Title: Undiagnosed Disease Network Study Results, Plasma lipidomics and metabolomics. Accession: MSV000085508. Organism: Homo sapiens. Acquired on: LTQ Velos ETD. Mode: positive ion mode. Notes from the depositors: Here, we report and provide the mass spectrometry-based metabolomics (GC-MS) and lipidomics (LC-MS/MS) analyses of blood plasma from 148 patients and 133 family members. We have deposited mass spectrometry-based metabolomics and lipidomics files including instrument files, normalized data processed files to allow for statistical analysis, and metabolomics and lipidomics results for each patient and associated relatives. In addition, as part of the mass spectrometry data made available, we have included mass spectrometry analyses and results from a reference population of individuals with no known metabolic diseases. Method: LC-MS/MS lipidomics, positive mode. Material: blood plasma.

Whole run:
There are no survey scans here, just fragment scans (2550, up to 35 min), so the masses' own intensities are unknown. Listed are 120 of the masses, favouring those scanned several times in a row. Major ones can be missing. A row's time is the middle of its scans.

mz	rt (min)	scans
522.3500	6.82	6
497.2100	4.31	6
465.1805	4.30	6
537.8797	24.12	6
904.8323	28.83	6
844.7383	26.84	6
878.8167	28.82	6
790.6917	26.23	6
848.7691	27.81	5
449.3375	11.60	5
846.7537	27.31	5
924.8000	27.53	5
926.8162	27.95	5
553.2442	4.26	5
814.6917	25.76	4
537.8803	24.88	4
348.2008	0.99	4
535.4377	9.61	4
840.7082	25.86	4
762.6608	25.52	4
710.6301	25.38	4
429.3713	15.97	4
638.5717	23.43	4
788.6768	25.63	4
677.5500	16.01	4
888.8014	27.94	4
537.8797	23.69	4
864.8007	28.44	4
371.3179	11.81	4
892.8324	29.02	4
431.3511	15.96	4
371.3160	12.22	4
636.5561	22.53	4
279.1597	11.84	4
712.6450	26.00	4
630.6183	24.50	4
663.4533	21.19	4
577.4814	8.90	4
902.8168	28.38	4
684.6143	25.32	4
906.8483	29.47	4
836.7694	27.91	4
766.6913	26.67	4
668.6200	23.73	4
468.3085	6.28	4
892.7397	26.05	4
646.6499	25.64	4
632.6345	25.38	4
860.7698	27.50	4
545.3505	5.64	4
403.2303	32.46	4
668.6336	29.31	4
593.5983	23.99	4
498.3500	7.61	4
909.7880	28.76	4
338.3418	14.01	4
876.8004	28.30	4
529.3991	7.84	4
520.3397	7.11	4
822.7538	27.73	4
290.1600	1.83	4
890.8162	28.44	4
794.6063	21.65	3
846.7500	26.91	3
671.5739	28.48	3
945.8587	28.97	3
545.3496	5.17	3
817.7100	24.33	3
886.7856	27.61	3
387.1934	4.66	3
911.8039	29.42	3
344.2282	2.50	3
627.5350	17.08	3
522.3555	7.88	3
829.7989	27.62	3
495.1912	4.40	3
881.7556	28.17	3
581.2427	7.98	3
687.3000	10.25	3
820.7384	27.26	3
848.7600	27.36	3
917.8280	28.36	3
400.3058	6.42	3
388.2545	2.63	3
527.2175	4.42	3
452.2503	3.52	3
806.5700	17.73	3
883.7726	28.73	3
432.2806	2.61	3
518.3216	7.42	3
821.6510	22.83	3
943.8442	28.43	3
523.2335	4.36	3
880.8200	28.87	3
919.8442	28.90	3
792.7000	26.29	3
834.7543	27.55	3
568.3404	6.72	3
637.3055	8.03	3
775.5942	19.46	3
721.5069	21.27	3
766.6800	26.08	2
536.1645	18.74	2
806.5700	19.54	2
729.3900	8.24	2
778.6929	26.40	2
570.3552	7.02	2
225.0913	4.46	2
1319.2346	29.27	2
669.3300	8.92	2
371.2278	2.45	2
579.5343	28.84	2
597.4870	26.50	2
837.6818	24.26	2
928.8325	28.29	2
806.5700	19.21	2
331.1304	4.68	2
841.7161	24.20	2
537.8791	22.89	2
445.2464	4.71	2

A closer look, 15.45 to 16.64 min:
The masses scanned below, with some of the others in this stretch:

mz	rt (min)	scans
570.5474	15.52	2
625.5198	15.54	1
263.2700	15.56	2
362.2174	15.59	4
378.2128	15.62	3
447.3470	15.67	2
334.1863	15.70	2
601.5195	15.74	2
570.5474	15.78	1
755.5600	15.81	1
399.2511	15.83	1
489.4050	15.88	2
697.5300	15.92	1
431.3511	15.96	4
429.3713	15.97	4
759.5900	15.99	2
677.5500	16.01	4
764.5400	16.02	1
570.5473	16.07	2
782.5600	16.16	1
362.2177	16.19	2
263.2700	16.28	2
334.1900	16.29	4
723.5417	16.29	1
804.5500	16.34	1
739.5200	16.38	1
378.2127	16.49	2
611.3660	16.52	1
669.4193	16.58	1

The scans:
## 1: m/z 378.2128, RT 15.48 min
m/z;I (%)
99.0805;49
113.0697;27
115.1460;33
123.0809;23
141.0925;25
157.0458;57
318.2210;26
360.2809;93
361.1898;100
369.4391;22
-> Low-mass fragments fit 123.0809 C8H11O+, 99.0805 C6H11O+. Formula: undetermined. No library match.

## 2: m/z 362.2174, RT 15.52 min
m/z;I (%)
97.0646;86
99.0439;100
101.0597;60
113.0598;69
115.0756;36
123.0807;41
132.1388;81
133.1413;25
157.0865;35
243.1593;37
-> Ion formula C17H32NO7+; adduct and structure open.
Peak assignments:
- 243.1593: C13H23O4+
- 157.0865: C8H13O3+
- 123.0807: C8H11O+
- 115.0756: C6H11O2+
- 113.0598: C6H9O2+
- 101.0597: C5H9O2+
- 99.0439: C5H7O2+
- 97.0646: C6H9O+

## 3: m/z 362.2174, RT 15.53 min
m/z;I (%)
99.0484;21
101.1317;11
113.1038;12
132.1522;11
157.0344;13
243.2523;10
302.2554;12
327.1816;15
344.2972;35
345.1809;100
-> Ion formula C17H32NO7+; adduct and structure open. A better scan would help confirm this.

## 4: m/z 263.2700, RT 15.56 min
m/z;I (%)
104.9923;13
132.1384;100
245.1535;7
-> Best ion formula, uncertain: C14H35N2O2+.
Peak assignments:
- 132.1384: C7H18NO+

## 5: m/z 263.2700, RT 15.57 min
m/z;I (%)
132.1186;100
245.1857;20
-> Best ion formula, uncertain: C14H35N2O2+. A better scan would help confirm this. Much of the strong signal is not assigned to this ion.

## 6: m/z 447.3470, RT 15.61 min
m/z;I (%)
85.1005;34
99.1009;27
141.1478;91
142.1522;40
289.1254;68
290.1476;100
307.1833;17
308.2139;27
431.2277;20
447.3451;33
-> Best ion formula, uncertain: C28H47O4+. A better scan would help confirm this. Much of the strong signal is not assigned to this ion.

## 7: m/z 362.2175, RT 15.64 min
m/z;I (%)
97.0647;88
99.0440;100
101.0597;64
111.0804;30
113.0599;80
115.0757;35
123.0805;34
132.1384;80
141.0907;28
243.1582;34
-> Ion formula C17H32NO7+; adduct and structure open.
Peak assignments:
- 243.1582: C13H23O4+
- 141.0907: C8H13O2+
- 123.0805: C8H11O+
- 115.0757: C6H11O2+
- 113.0599: C6H9O2+
- 111.0804: C7H11O+
- 101.0597: C5H9O2+
- 99.0440: C5H7O2+
- 97.0647: C6H9O+

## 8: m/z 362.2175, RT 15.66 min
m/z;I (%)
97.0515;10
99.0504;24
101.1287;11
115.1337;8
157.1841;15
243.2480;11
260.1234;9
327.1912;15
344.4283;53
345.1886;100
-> Ion formula C17H32NO7+; adduct and structure open. A better scan would help confirm this.

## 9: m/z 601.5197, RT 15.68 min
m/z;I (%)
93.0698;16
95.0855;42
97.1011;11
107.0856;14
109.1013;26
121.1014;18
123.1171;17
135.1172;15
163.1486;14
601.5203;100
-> Ion C39H69O4+, likely [M+H-H2O]+ of C39H70O5; structure open.
Peak assignments:
- 601.5203: C39H69O4+ (precursor)
- 163.1486: C12H19+
- 135.1172: C10H15+
- 123.1171: C9H15+
- 121.1014: C9H13+
- 109.1013: C8H13+
- 107.0856: C8H11+
- 97.1011: C7H13+
- 95.0855: C7H11+
- 93.0698: C7H9+

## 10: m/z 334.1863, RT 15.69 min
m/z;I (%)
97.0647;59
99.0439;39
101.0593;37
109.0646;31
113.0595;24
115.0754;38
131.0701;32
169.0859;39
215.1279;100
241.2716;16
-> Best ion formula, uncertain: C15H28NO7+. The call may need more than this one scan.
Peak assignments:
- 215.1279: C11H19O4+
- 169.0859: C9H13O3+
- 131.0701: C6H11O3+
- 115.0754: C6H11O2+
- 113.0595: C6H9O2+
- 109.0646: C7H9O+
- 101.0593: C5H9O2+
- 99.0439: C5H7O2+
- 97.0647: C6H9O+

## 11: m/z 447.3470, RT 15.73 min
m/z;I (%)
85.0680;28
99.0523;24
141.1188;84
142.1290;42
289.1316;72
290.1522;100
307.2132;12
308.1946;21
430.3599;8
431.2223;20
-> Best ion formula, uncertain: C28H47O4+. Much of the strong signal is not assigned to this ion.

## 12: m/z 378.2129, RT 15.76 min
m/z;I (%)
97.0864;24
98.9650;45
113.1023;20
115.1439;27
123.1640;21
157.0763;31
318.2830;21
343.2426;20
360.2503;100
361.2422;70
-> Low-mass fragments fit 157.0763 C10H9N2+. Formula: undetermined. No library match.

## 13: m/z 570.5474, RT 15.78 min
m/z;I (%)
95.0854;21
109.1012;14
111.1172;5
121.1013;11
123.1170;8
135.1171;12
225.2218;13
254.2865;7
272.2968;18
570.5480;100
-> Low-mass fragments fit 135.1171 C10H15+, 123.1170 C9H15+, 121.1013 C9H13+, 111.1172 C8H15+, 109.1012 C8H13+, 95.0854 C7H11+. Formula: undetermined. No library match.

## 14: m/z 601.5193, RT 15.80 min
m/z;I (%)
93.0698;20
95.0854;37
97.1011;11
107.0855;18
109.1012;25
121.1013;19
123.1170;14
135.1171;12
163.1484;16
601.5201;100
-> Ion C39H69O4+, likely [M+H-H2O]+ of C39H70O5; structure open.
Peak assignments:
- 601.5201: C39H69O4+ (precursor)
- 163.1484: C12H19+
- 135.1171: C10H15+
- 123.1170: C9H15+
- 121.1013: C9H13+
- 109.1012: C8H13+
- 107.0855: C8H11+
- 97.1011: C7H13+
- 95.0854: C7H11+
- 93.0698: C7H9+

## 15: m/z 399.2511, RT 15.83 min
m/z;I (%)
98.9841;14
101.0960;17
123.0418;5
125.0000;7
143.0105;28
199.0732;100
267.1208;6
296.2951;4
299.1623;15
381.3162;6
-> C18H39O7P, [M+H]+: Tri(butoxyethyl)phosphate or an isomer (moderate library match). CCCCOCCOP(=O)(OCCOCCCC)OCCOCCCC.
Peak assignments:
- 299.1623: C12H28O6P+
- 199.0732: C6H16O5P+
- 143.0105: C2H8O5P+
- 125.0000: C2H6O4P+

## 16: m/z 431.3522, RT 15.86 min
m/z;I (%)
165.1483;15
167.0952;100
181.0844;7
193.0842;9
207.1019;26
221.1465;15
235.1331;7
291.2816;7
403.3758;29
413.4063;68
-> Ion formula C28H47O3+; adduct and structure open. A better scan would help confirm this. Much of the strong signal is not assigned to this ion.

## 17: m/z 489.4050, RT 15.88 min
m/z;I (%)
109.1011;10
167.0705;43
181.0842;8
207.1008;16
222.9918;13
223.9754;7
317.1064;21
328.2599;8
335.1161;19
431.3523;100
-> Low-mass fragments fit 109.1011 C8H13+. Tentative formulas, best first: C30H53N2O3+, score 0.19. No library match.

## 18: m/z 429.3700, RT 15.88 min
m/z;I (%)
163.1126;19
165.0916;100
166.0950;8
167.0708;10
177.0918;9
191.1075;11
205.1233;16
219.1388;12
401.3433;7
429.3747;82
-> Ion formula C29H49O2+; adduct and structure open.
Ranked candidates for C29H48O2 [M+H]+:
- 27% Cc1c(C)c2c(c(C)c1O)C=CC(C)(CCCC(C)CCCC(C)CCCC(C)C)O2
- 4% C=C(C)C(CCC(C)CCCC(C)C)CCC1(C)CCc2c(C)c(O)c(C)c(C)c2O1
- 69% something else
Peak assignments:
- 429.3747: C29H49O2+ (precursor)
- 401.3433: C27H45O2+
- 219.1388: C14H19O2+
- 205.1233: C13H17O2+
- 191.1075: C12H15O2+
- 177.0918: C11H13O2+
- 165.0916: C10H13O2+
- 163.1126: C11H15O+

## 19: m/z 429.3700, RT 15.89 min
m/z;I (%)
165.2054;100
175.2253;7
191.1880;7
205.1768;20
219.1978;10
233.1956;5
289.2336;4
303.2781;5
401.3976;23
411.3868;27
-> Best ion formula, uncertain: C29H49O2+. A better scan would help confirm this. Much of the strong signal is not assigned to this ion.

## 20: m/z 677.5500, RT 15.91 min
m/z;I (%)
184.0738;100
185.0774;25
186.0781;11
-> Reads as inorganic or metal-containing ion. A better scan would help confirm this.

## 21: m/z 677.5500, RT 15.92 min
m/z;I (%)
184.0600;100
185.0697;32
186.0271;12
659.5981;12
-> Reads as inorganic or metal-containing ion. A better scan would help confirm this.

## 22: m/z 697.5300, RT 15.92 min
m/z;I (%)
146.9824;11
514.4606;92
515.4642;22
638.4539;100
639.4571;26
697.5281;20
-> Ion C37H75N2NaO6P+, likely [M+Na]+ of C37H75N2O6P; structure open. Class: Sphingolipids.
Peak assignments:
- 697.5281: C37H75N2NaO6P+ (precursor)
- 638.4539: C34H66NNaO6P+
- 146.9824: C2H5NaO4P+

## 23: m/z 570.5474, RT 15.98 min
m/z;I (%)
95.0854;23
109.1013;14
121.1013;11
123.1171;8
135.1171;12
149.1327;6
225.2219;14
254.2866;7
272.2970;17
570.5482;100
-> Low-mass fragments fit 149.1327 C11H17+, 135.1171 C10H15+, 123.1171 C9H15+, 121.1013 C9H13+, 109.1013 C8H13+, 95.0854 C7H11+. Formula: undetermined. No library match.

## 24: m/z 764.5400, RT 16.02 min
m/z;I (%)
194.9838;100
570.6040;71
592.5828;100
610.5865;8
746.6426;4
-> Best ion formula, uncertain: C40H79NO10P+.

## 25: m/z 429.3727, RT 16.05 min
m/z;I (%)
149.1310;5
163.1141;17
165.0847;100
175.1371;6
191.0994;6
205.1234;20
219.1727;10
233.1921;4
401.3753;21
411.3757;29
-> Ion formula C29H49O2+; adduct and structure open. A better scan would help confirm this. Much of the strong signal is not assigned to this ion.

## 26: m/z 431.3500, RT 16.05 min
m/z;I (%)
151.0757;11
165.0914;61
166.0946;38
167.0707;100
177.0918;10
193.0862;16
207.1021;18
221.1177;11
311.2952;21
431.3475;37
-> Tentative formulas, best first: C23H47N2O5+, score 0.20. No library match.

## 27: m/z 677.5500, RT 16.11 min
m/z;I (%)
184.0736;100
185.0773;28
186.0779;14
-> Reads as inorganic or metal-containing ion. A better scan would help confirm this.

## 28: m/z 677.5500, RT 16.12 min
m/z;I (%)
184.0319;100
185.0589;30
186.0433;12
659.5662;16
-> Best ion formula, uncertain: C37H76N2O6P+. The selected precursor is its M+2 isotope peak.

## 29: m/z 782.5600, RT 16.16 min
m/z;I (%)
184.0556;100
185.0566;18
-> Best ion formula, uncertain: C44H79NO8P+. The selected precursor is its M+2 isotope peak.

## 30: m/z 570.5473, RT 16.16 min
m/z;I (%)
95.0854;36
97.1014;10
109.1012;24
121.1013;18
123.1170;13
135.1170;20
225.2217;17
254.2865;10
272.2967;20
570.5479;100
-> Low-mass fragments fit 135.1170 C10H15+, 123.1170 C9H15+, 121.1013 C9H13+, 109.1012 C8H13+, 97.1014 C7H13+, 95.0854 C7H11+. Tentative formulas, best first: C35H72NO4+, score 0.48. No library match.

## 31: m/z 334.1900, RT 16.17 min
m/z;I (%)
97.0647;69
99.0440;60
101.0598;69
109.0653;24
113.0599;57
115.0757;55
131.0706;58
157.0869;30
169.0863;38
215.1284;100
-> Low-mass fragments fit 131.0706 C6H11O3+, 115.0757 C6H11O2+, 113.0599 C6H9O2+, 109.0653 C7H9O+. Formula: undetermined. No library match.

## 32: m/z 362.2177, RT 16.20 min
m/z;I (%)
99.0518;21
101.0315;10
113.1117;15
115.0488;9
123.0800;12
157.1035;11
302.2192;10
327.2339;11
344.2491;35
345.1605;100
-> Ion formula C17H32NO7+; adduct and structure open. A better scan would help confirm this.

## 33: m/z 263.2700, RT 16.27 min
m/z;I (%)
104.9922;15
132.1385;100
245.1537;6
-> Best ion formula, uncertain: C14H35N2O2+.
Peak assignments:
- 132.1385: C7H18NO+

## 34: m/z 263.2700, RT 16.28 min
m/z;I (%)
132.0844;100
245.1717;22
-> Best ion formula, uncertain: C14H35N2O2+. A better scan would help confirm this. Much of the strong signal is not assigned to this ion.

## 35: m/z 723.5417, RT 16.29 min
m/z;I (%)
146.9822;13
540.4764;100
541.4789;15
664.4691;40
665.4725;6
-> Tentatively the lipid SM 34:2;O2 (C39H77N2O6P, [M+Na]+).
Peak assignments:
- 664.4691: C36H68NNaO6P+
- 146.9822: C2H5NaO4P+

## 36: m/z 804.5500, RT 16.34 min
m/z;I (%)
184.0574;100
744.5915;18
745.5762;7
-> Best ion formula, uncertain: C46H79NO8P+. A better scan would help confirm this.

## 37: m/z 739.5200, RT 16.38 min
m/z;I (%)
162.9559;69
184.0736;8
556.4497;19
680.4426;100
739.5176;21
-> Probably SM 34:2;O2, C39H77N2O6P, as [M+K]+.
Peak assignments:
- 739.5176: C39H77KN2O6P+ (precursor)
- 680.4426: C36H68KNO6P+
- 162.9559: C2H5KO4P+

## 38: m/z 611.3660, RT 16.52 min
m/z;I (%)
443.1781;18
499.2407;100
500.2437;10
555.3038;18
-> Best ion formula, uncertain: C40H52O3P+. Class: Benzene and substituted derivatives.
Ranked candidates for C40H51O3P [M+H]+:
- 10% CC(C)(C)c1ccc(OP(Oc2ccc(-c3ccccc3)cc2)Oc2ccc(C(C)(C)C)cc2C(C)(C)C)c(C(C)(C)C)c1 (in silico)
- 90% something else
Peak assignments:
- 555.3038: C36H44O3P+
- 499.2407: C32H36O3P+
- 443.1781: C28H28O3P+

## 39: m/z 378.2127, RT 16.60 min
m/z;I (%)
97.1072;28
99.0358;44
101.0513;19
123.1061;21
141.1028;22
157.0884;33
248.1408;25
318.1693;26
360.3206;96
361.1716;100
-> Low-mass fragments fit 141.1028 C7H13N2O+. Formula: undetermined. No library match.

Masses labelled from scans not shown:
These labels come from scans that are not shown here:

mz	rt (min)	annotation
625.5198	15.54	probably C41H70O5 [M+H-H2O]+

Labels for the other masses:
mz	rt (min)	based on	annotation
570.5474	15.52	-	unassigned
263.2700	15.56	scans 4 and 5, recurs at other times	tentatively C14H35N2O2+ (perhaps background, or a peak's tail)
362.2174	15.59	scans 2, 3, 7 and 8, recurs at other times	C17H32NO7+ (perhaps background, or a peak's tail)
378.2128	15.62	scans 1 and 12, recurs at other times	unassigned (perhaps background, or a peak's tail)
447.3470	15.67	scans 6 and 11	tentatively C28H47O4+ (the spectrum may be mixed)
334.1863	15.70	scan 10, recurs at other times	tentatively C15H28NO7+ (perhaps background, or a peak's tail)
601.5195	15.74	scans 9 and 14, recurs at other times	probably C39H70O5 [M+H-H2O]+ (perhaps background, or a peak's tail)
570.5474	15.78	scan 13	unassigned
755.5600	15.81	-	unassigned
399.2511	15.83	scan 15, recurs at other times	tentatively Tri(butoxyethyl)phosphate or an isomer, C18H39O7P [M+H]+, usually a lab contaminant (perhaps background, or a peak's tail)
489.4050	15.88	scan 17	unassigned
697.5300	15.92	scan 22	probably C37H75N2O6P [M+Na]+
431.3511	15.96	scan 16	probably C28H47O3+ (the spectrum may be mixed)
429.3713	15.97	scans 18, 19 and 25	C29H49O2+
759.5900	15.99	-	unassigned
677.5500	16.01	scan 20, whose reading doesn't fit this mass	unassigned
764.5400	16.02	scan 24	tentatively C40H79NO10P+
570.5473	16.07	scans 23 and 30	unassigned
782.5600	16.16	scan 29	perhaps an isotope peak of C44H79NO8P+
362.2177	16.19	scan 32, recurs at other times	probably C17H32NO7+ (perhaps background, or a peak's tail)
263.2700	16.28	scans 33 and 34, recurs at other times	tentatively C14H35N2O2+ (perhaps background, or a peak's tail)
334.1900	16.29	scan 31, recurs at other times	unassigned (perhaps background, or a peak's tail)
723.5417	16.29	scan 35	tentatively SM 34:2;O2, C39H77N2O6P [M+Na]+
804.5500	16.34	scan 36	tentatively C46H79NO8P+
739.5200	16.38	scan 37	likely SM 34:2;O2, C39H77N2O6P [M+K]+
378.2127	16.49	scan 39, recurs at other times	unassigned (perhaps background, or a peak's tail)
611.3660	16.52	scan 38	tentatively C40H52O3P+
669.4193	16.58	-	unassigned